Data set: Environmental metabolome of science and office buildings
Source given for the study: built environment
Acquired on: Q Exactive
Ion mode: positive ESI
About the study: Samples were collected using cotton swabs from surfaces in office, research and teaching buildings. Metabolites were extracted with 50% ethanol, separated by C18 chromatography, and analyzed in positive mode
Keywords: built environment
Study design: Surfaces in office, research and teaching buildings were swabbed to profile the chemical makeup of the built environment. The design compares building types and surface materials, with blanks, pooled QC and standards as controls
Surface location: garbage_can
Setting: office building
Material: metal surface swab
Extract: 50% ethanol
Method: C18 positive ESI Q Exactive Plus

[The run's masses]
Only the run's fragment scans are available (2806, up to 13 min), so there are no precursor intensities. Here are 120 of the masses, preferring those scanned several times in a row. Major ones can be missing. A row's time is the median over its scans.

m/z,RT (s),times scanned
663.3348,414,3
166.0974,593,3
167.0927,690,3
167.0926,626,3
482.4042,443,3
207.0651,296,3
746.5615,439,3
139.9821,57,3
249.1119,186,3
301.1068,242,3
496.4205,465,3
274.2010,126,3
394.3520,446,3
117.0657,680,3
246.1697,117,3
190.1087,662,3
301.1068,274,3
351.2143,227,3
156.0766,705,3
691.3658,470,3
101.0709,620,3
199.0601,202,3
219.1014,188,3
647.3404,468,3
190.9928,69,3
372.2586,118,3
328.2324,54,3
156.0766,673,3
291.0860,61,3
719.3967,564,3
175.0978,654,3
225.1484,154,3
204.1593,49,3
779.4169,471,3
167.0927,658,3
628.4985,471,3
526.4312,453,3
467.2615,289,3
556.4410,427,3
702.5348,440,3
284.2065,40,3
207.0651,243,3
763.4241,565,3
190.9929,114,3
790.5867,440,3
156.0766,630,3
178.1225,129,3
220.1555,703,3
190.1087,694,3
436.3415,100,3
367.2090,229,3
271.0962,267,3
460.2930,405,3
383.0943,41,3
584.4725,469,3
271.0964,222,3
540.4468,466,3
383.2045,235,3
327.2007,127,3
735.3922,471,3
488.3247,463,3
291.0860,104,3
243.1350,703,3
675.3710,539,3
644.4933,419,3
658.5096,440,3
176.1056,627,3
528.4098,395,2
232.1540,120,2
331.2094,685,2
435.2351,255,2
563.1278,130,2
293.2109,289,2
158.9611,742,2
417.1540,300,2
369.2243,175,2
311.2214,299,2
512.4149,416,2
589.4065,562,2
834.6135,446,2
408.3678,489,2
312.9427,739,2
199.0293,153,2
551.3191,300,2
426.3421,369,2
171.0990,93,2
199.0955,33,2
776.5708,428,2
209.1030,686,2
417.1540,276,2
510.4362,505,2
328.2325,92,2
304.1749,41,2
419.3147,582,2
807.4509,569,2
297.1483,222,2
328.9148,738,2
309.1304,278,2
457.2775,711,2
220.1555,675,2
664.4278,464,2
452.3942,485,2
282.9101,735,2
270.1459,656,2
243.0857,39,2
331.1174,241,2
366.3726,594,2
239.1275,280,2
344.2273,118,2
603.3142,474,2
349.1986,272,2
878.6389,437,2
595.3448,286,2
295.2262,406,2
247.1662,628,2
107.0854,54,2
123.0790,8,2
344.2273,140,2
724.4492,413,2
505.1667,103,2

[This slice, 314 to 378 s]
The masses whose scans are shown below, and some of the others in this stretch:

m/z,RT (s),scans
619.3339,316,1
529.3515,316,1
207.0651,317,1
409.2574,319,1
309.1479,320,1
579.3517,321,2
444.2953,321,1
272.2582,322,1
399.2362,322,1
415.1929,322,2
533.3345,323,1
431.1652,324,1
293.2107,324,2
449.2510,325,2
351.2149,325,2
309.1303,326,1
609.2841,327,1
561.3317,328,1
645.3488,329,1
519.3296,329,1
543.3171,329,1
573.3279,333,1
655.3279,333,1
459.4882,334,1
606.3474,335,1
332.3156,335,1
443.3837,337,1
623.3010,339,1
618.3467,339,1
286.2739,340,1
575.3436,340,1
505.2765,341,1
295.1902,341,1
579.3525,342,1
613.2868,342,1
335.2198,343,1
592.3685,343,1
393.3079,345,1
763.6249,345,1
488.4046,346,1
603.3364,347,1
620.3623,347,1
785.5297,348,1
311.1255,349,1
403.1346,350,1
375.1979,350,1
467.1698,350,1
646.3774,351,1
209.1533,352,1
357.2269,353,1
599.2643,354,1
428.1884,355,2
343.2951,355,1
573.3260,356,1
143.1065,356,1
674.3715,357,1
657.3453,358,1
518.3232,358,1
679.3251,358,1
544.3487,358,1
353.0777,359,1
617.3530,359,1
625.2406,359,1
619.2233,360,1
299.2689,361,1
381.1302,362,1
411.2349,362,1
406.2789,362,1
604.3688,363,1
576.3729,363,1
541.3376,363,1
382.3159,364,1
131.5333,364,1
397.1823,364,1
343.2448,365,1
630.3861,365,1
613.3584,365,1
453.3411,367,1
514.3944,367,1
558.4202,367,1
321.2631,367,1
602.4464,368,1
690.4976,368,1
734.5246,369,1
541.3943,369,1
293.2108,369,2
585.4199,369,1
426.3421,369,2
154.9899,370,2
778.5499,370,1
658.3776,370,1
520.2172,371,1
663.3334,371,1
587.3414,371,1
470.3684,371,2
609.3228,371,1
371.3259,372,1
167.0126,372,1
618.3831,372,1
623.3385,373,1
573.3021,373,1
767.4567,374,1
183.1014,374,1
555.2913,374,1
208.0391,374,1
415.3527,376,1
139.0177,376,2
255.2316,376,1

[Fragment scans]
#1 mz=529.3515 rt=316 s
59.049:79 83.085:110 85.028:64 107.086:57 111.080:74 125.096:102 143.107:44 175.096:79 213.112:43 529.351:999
Fragment formulas: 125.096 C8H13O+, 83.085 C6H11+, 59.049 C3H7O+. Level 4: C32H49O6+.

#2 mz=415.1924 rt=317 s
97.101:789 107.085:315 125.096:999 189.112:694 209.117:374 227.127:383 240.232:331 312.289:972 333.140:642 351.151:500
By mass alone: 125.096 C8H13O+, 107.085 C8H11+, 97.101 C7H13+.

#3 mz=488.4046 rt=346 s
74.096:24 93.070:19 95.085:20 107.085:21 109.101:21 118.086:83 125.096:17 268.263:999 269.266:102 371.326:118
Ranked ion formulas (unconfirmed): C26H54N3O5+, score 0.54. If C26H54N3O5+: fragment formulas: 371.326 C21H43N2O3+, 268.263 C17H34NO+.

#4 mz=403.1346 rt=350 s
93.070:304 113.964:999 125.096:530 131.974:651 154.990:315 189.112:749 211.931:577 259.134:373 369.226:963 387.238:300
By mass alone: 125.096 C8H13O+, 93.070 C7H9+.

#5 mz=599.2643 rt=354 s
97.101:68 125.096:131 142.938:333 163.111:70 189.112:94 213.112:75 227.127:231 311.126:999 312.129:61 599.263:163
By mass alone: 163.111 C11H15O+, 125.096 C8H13O+, 97.101 C7H13+.

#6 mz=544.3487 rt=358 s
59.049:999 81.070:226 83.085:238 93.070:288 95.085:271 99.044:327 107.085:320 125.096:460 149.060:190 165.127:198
Assigned product ions: 125.096 C8H13O+, 107.085 C8H11+, 99.044 C5H7O2+, 95.085 C7H11+, 93.070 C7H9+, 59.049 C3H7O+. Ion C28H50NO9+, likely [M+NH4]+ of C28H46O9; structure open.

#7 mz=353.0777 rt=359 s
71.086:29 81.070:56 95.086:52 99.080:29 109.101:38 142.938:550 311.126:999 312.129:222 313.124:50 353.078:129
Best ion formula, uncertain: C18H18KO5+. A better scan would help confirm this. Much of the strong signal is not assigned to this ion.

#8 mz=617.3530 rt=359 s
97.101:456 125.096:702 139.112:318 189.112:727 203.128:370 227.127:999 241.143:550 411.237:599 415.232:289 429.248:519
Peaks explained: 411.237 C22H35O7+, 227.127 C12H19O4+, 189.112 C9H17O4+, 125.096 C8H13O+. Best ion formula, uncertain: C31H53O12+.

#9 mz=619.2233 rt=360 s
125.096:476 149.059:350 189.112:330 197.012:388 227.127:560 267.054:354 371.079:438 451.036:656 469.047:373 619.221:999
By mass alone: 125.096 C8H13O+.

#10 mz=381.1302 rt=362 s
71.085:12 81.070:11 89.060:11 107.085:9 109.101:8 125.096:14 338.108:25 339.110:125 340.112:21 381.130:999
The ion is C20H22NaO6+. Another ion of the same compound would help confirm this.

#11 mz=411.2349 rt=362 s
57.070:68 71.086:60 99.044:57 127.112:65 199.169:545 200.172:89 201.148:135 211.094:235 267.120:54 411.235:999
Best ion formula, uncertain: C20H36NaO7+.

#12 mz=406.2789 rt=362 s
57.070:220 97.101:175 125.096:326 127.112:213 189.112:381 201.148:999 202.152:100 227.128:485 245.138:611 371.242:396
Losses from the precursor: H2O + NH3 to 371.242. Peaks explained: 371.242 C20H35O6+, 245.138 C12H21O5+, 201.148 C11H21O3+, 189.112 C9H17O4+. Best ion formula, uncertain: C20H40NO7+.

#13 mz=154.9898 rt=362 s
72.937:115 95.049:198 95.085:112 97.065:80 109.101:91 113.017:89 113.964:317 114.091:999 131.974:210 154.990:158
Reads as iron adduct ion (FeC4H7N2O+). A better scan would help confirm this.

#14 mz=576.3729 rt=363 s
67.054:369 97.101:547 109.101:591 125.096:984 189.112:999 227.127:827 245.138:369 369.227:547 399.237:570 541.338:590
Assigned product ions: 227.127 C12H19O4+, 189.112 C9H17O4+, 125.096 C8H13O+. Best ion formula, uncertain: C29H54NO10+.

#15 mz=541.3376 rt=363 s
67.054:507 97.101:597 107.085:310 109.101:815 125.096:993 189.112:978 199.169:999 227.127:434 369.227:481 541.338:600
Best ion formula, uncertain: C29H49O9+. A better scan would help confirm this.

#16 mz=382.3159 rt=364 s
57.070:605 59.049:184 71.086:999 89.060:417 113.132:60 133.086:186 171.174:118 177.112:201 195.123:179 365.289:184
Losses from the precursor: NH3 to 365.289. Fragment formulas: 71.086 C5H11+, 57.070 C4H9+. Tentatively 3,6,9,12,15-Pentaoxatetracosan-1-ol, CCCCCCCCCOCCOCCOCCOCCOCCO or a related isomer (C19H40O6, [M+NH4]+). Likely class: Organooxygen compounds.

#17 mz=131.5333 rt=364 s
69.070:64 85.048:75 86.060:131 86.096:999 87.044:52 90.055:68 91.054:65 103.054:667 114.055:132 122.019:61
Not annotated.

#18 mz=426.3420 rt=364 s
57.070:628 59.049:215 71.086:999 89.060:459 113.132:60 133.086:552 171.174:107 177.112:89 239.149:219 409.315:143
Losses from the precursor: NH3 to 409.315. Fragment formulas: 239.149 C10H23O6+, 133.086 C6H13O3+, 89.060 C4H9O2+, 71.086 C5H11+, 59.049 C3H7O+, 57.070 C4H9+. Tentatively CCCCCCCCCOCCOCCOCCOCCOCCOCCO or a related isomer (C21H44O7, [M+NH4]+).
Structure candidates for C21H44O7 [M+NH4]+, most likely first:
  CCCCCCCCCOCCOCCOCCOCCOCCOCCO, p=0.37
  CC(C)CCCCCCOCCOCCOCCOCCOCCOCCO (in silico), p=0.04
  something else, p=0.59

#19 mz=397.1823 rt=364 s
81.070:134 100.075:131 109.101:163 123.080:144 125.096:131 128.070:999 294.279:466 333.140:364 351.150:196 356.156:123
By mass alone: 128.070 C6H10NO2+, 123.080 C8H11O+, 109.101 C8H13+, 100.075 C5H10NO+, 81.070 C6H9+.

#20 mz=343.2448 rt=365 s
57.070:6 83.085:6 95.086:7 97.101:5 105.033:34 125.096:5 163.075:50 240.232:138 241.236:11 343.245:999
The ion is C17H36NaO5+. Another ion of the same compound would help confirm this.

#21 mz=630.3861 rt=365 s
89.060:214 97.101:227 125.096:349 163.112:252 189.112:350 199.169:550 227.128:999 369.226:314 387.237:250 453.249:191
Best ion formula, uncertain: C32H56NO11+. A better scan would help confirm this.

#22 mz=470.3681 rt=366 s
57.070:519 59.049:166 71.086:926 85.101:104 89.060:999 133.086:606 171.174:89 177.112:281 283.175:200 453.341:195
Losses from the precursor: NH3 to 453.341. Fragments: 89.060 C4H9O2+, 71.086 C5H11+. Tentatively CCCCCCCCCOCCOCCOCCOCCOCCOCCOCCO or a related isomer (C23H48O8, [M+NH4]+). Likely class: Organooxygen compounds.
Structure candidates for C23H48O8 [M+NH4]+, most likely first:
  CCCCCCCCCOCCOCCOCCOCCOCCOCCOCCO, p=0.41
  CCC(C)CCCCCOCCOCCOCCOCCOCCOCCOCCO (in silico), p=0.03
  CC(C)CCCCCCOCCOCCOCCOCCOCCOCCOCCO (in silico), p=0.03
  something else, p=0.53

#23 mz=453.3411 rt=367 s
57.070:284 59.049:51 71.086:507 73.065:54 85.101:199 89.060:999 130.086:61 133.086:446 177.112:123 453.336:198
Elutes with scan 22, and together they fit one molecule, C23H48O8, as [M+NH4]+ there and [M+H]+ here. Fragment formulas: 133.086 C6H13O3+, 89.060 C4H9O2+, 71.086 C5H11+. Tentatively CCCCCCCCCOCCOCCOCCOCCOCCOCCOCCO (C23H48O8, [M+H]+). Likely class: Organooxygen compounds.
Structure candidates for C23H48O8 [M+H]+, most likely first:
  CCCCCCCCCOCCOCCOCCOCCOCCOCCOCCO, p=0.55
  CC(C)CCCCCCOCCOCCOCCOCCOCCOCCOCCO (in silico), p=0.03
  something else, p=0.42

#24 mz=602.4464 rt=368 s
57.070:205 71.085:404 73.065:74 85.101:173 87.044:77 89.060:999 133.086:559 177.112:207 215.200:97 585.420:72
Peaks explained: 133.086 C6H13O3+, 89.060 C4H9O2+. Tentatively CCCCCCCCCOCCOCCOCCOCCOCCOCCOCCOCCOCCOCCO (C29H60O11, [M+NH4]+). Likely class: Organooxygen compounds.
Structure candidates for C29H60O11 [M+NH4]+, most likely first:
  CCCCCCCCCOCCOCCOCCOCCOCCOCCOCCOCCOCCOCCO, p=0.60
  something else, p=0.40

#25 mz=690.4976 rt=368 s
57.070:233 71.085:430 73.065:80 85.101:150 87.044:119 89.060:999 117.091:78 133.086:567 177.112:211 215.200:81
Peaks explained: 133.086 C6H13O3+, 89.060 C4H9O2+. Tentatively CCCCCCCCCOCCOCCOCCOCCOCCOCCOCCOCCOCCOCCOCCOCCO (C33H68O13, [M+NH4]+). Likely class: Organooxygen compounds.
Structure candidates for C33H68O13 [M+NH4]+, most likely first:
  CCCCCCCCCOCCOCCOCCOCCOCCOCCOCCOCCOCCOCCOCCOCCO, p=0.53
  something else, p=0.47

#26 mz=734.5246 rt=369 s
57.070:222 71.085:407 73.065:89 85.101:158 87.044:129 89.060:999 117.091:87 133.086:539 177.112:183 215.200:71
Fragment formulas: 133.086 C6H13O3+, 89.060 C4H9O2+, 71.085 C5H11+. Tentatively CCCCCCCCCOCCOCCOCCOCCOCCOCCOCCOCCOCCOCCOCCOCCOCCO or a related isomer (C35H72O14, [M+NH4]+). Likely class: Organooxygen compounds.
Structure candidates for C35H72O14 [M+NH4]+, most likely first:
  CCCCCCCCCOCCOCCOCCOCCOCCOCCOCCOCCOCCOCCOCCOCCOCCO, p=0.40
  something else, p=0.60

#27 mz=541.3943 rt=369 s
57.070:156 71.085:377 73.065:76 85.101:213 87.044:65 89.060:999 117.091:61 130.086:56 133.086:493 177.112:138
Assigned ions: 133.086 C6H13O3+, 89.060 C4H9O2+, 71.085 C5H11+. Tentatively CCCCCCCCCOCCOCCOCCOCCOCCOCCOCCOCCOCCO or a related isomer (C27H56O10, [M+H]+). Likely class: Organooxygen compounds.
Structure candidates for C27H56O10 [M+H]+, most likely first:
  CCCCCCCCCOCCOCCOCCOCCOCCOCCOCCOCCOCCO, p=0.41
  something else, p=0.59

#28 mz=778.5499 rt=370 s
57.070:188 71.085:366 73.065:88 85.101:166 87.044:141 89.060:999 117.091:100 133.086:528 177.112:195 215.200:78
Fragments: 133.086 C6H13O3+, 89.060 C4H9O2+, 71.085 C5H11+. Tentatively CCCCCCCCCOCCOCCOCCOCCOCCOCCOCCOCCOCCOCCOCCOCCOCCOCCO or a related isomer (C37H76O15, [M+NH4]+).
Structure candidates for C37H76O15 [M+NH4]+, most likely first:
  CCCCCCCCCOCCOCCOCCOCCOCCOCCOCCOCCOCCOCCOCCOCCOCCOCCO, p=0.38
  something else, p=0.62

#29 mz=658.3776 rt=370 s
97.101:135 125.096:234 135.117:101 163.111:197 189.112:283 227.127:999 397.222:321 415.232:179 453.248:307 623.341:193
Losses from the precursor: H2O + NH3 to 623.341. By mass alone: 163.111 C11H15O+, 135.117 C10H15+, 125.096 C8H13O+, 97.101 C7H13+. Ranked ion formulas (unconfirmed): C33H56NO12+, score 0.27.

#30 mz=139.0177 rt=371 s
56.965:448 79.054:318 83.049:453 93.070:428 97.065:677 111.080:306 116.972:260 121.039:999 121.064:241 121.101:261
No confident match or formula.

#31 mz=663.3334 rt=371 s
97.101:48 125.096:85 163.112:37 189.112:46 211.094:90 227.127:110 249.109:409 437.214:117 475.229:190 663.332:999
Best ion formula, uncertain: C33H52NaO12+. Another ion of the same compound would help confirm this.

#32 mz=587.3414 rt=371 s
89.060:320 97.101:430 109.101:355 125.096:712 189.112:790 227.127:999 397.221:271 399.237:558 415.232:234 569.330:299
Losses from the precursor: H2O to 569.330. Fragment formulas: 399.237 C21H35O7+, 227.127 C12H19O4+, 189.112 C9H17O4+, 125.096 C8H13O+, 109.101 C8H13+, 97.101 C7H13+. Best ion formula, uncertain: C30H51O11+.

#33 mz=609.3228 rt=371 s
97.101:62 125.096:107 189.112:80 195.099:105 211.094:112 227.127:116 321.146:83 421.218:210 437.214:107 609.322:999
Best ion formula, uncertain: C30H50NaO11+.

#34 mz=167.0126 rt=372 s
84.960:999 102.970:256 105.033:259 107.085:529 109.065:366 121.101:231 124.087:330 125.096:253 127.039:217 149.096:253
Reads as calcium adduct ion (CaC5H7N2O2+). A better scan would help confirm this.

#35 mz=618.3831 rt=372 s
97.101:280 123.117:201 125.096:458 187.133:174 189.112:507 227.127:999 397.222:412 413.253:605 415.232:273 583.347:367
Losses from the precursor: H2O + NH3 to 583.347. Fragment formulas: 413.253 C22H37O7+, 227.127 C12H19O4+, 189.112 C9H17O4+. Best ion formula, uncertain: C31H56NO11+.

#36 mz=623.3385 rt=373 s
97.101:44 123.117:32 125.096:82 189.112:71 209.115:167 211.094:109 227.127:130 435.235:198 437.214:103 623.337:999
Fragment formulas: 437.214 C21H34NaO8+, 435.235 C22H36NaO7+, 227.127 C12H19O4+, 211.094 C9H16NaO4+, 209.115 C10H18NaO3+, 125.096 C8H13O+. Ion C31H52NaO11+, likely [M+Na]+ of C31H52O11; structure open.

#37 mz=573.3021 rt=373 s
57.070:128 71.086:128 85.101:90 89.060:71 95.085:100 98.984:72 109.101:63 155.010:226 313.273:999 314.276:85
Fragment formulas: 313.273 C19H37O3+, 155.010 C3H8O5P+, 95.085 C7H11+, 85.101 C6H13+, 71.086 C5H11+, 57.070 C4H9+. Likely the lipid LPI 16:0 (C25H49O12P, [M+H]+).

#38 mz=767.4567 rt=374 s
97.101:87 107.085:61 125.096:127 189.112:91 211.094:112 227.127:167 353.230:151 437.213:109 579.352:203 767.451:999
By mass alone: 125.096 C8H13O+, 107.085 C8H11+, 97.101 C7H13+.

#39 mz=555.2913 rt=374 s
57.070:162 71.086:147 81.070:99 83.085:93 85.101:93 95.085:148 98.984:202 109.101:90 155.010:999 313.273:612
Appears at about the same time as scan 37, and together they fit one molecule, C25H49O12P, as [M+H]+ there and [M+H-H2O]+ here. Assigned ions: 313.273 C19H37O3+, 155.010 C3H8O5P+, 98.984 H4O4P+. Likely the lipid LPI 16:0 (C25H49O12P, [M+H-H2O]+).

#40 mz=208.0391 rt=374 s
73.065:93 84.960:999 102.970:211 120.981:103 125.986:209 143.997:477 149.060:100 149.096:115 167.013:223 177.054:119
Reads as calcium adduct ion (CaC7H10N3O2+). A better scan would help confirm this.

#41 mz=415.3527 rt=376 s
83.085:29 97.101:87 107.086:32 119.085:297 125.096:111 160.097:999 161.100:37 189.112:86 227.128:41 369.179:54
Best ion formula, uncertain: C23H47N2O4+. Another ion of the same compound would help confirm this.

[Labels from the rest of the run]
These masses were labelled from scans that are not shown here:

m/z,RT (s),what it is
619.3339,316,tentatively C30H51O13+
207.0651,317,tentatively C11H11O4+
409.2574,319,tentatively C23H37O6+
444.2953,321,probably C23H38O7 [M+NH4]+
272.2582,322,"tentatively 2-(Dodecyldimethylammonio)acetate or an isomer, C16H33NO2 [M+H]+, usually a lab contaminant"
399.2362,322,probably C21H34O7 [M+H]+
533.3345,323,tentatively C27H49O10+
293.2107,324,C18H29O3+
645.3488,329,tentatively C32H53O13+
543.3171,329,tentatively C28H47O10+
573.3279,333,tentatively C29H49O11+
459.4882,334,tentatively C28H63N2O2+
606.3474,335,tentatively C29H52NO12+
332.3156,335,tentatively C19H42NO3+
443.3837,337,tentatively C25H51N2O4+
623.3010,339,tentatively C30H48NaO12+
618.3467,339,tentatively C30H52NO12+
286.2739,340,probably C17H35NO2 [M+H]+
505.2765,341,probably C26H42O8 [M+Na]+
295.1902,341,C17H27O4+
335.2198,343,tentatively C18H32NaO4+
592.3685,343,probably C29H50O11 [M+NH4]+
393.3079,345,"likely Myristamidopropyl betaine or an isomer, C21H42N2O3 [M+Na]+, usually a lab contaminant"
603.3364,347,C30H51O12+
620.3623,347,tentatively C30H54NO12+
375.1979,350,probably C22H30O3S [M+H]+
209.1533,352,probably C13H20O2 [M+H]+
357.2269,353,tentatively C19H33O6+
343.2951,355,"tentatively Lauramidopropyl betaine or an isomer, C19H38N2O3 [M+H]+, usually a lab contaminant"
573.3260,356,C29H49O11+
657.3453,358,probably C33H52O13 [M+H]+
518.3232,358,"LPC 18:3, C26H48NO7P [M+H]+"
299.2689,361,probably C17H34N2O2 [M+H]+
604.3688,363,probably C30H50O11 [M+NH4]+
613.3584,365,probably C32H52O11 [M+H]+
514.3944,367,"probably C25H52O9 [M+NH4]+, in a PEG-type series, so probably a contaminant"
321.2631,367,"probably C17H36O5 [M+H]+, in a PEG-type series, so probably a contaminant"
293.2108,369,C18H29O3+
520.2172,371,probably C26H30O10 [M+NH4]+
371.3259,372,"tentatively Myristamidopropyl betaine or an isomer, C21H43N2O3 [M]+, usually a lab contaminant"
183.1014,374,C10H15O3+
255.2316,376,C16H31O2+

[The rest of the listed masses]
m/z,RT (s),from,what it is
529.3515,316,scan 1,C32H49O6+
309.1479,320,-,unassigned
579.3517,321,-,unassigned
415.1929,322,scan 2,unassigned
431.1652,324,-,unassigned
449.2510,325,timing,probably [M+Na]+ of the molecule that gives 444.2953 (C23H38O7)
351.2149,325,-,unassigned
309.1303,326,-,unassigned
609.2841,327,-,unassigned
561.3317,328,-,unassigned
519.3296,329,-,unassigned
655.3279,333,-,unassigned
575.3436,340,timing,probably [M+H]+ of the molecule that gives 592.3685 (C29H50O11)
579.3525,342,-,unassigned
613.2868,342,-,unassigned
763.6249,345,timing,"probably [2M+Na]+ of the molecule that gives 393.3079 (likely Myristamidopropyl betaine or an isomer), usually a lab contaminant"
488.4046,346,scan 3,unassigned
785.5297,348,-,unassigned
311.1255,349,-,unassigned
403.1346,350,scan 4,unassigned
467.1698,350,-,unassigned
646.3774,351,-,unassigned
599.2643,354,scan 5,unassigned
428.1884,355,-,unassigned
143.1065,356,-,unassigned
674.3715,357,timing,probably [M+NH4]+ of the molecule that gives 657.3453 (C33H52O13)
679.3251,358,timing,probably [M+Na]+ of the molecule that gives 657.3453 (C33H52O13)
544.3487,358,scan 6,probably C28H46O9 [M+NH4]+
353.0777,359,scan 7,tentatively C18H18KO5+ (the spectrum may be mixed)
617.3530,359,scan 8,tentatively C31H53O12+
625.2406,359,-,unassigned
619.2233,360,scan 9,unassigned
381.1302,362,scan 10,probably C20H22NaO6+
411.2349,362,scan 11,tentatively C20H36NaO7+
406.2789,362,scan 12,tentatively C20H40NO7+
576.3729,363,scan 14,tentatively C29H54NO10+
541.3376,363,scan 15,tentatively C29H49O9+
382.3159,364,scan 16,"tentatively 3,6,9,12,15-Pentaoxatetracosan-1-ol or an isomer, C19H40O6 [M+NH4]+, usually a lab contaminant"
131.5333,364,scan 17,unassigned
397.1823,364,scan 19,unassigned
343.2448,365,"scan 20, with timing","probably [M+Na]+ of the molecule that gives 321.2631 (C17H36O5), in a PEG-type series, so probably a contaminant"
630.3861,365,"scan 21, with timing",probably [M+NH4]+ of the molecule that gives 613.3584 (C32H52O11)
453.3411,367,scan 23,"tentatively CCCCCCCCCOCCOCCOCCOCCOCCOCCOCCO, C23H48O8 [M+H]+, usually a lab contaminant"
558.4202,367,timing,"probably [M+NH4]+ of the molecule that gives 541.3943 (tentatively CCCCCCCCCOCCOCCOCCOCCOCCOCCOCCOCCOCCO or an isomer), usually a lab contaminant"
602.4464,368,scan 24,"tentatively CCCCCCCCCOCCOCCOCCOCCOCCOCCOCCOCCOCCOCCO, C29H60O11 [M+NH4]+, usually a lab contaminant"
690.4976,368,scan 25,"tentatively CCCCCCCCCOCCOCCOCCOCCOCCOCCOCCOCCOCCOCCOCCOCCO, C33H68O13 [M+NH4]+, usually a lab contaminant"
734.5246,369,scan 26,"tentatively CCCCCCCCCOCCOCCOCCOCCOCCOCCOCCOCCOCCOCCOCCOCCOCCO or an isomer, C35H72O14 [M+NH4]+, usually a lab contaminant"
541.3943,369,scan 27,"tentatively CCCCCCCCCOCCOCCOCCOCCOCCOCCOCCOCCOCCO or an isomer, C27H56O10 [M+H]+, usually a lab contaminant"
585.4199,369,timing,"probably [M+H]+ of the molecule that gives 602.4464 (tentatively CCCCCCCCCOCCOCCOCCOCCOCCOCCOCCOCCOCCOCCO), usually a lab contaminant"
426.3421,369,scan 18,"tentatively CCCCCCCCCOCCOCCOCCOCCOCCOCCO or an isomer, C21H44O7 [M+NH4]+, usually a lab contaminant"
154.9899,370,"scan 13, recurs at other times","probably an iron adduct ion (perhaps background, or a peak's tail)"
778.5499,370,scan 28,"tentatively CCCCCCCCCOCCOCCOCCOCCOCCOCCOCCOCCOCCOCCOCCOCCOCCOCCO or an isomer, C37H76O15 [M+NH4]+, usually a lab contaminant"
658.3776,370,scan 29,unassigned
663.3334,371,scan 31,tentatively C33H52NaO12+
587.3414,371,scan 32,tentatively C30H51O11+
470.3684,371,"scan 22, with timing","probably [M+NH4]+ of the molecule that gives 453.3411 (tentatively CCCCCCCCCOCCOCCOCCOCCOCCOCCOCCO), usually a lab contaminant"
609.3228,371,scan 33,tentatively C30H50NaO11+
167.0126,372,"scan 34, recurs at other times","probably a calcium adduct ion (perhaps background, or a peak's tail)"
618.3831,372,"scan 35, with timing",probably [M+NH4]+ of the molecule that gives 623.3385 (C31H52O11)
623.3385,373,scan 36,probably C31H52O11 [M+Na]+
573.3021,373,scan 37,"likely LPI 16:0, C25H49O12P [M+H]+"
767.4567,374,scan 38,unassigned
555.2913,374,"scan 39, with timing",probably [M+H-H2O]+ of the molecule that gives 573.3021 (likely LPI 16:0)
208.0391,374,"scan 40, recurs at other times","probably a calcium adduct ion (perhaps background, or a peak's tail)"
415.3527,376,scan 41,tentatively C23H47N2O4+
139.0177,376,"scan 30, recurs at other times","unassigned (perhaps background, or a peak's tail)"

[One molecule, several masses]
- At 321 s, 2 masses probably come from one molecule, C23H38O7: 444.2953 [M+NH4]+ and 449.2510 [M+Na]+.
- At 343 s, 2 masses probably come from one molecule, C29H50O11: 592.3685 [M+NH4]+ and 575.3436 [M+H]+.
- At 345 s, 2 masses probably come from one molecule, likely Myristamidopropyl betaine or an isomer (C21H42N2O3), usually a lab contaminant: 393.3079 [M+Na]+ and 763.6249 [2M+Na]+.
- At 358 s, 3 masses probably come from one molecule, C33H52O13: 657.3453 [M+H]+, 679.3251 [M+Na]+ and 674.3715 [M+NH4]+.
- At 365 s, 2 masses probably come from one molecule, C32H52O11: 613.3584 [M+H]+ and 630.3861 [M+NH4]+.
- At 367 s, 2 masses probably come from one molecule, tentatively CCCCCCCCCOCCOCCOCCOCCOCCOCCOCCO (C23H48O8), usually a lab contaminant: 453.3411 [M+H]+ and 470.3684 [M+NH4]+.
- At 367 s, 2 masses probably come from one molecule, C17H36O5, in a PEG-type series, so probably a contaminant: 321.2631 [M+H]+ and 343.2448 [M+Na]+.
- At 368 s, 2 masses probably come from one molecule, tentatively CCCCCCCCCOCCOCCOCCOCCOCCOCCOCCOCCOCCOCCO (C29H60O11), usually a lab contaminant: 602.4464 [M+NH4]+ and 585.4199 [M+H]+.
- At 369 s, 2 masses probably come from one molecule, tentatively CCCCCCCCCOCCOCCOCCOCCOCCOCCOCCOCCOCCO or an isomer (C27H56O10), usually a lab contaminant: 541.3943 [M+H]+ and 558.4202 [M+NH4]+.
- At 373 s, 2 masses probably come from one molecule, C31H52O11: 623.3385 [M+Na]+ and 618.3831 [M+NH4]+.
- At 373 s, 2 masses probably come from one molecule, likely LPI 16:0 (C25H49O12P): 573.3021 [M+H]+ and 555.2913 [M+H-H2O]+.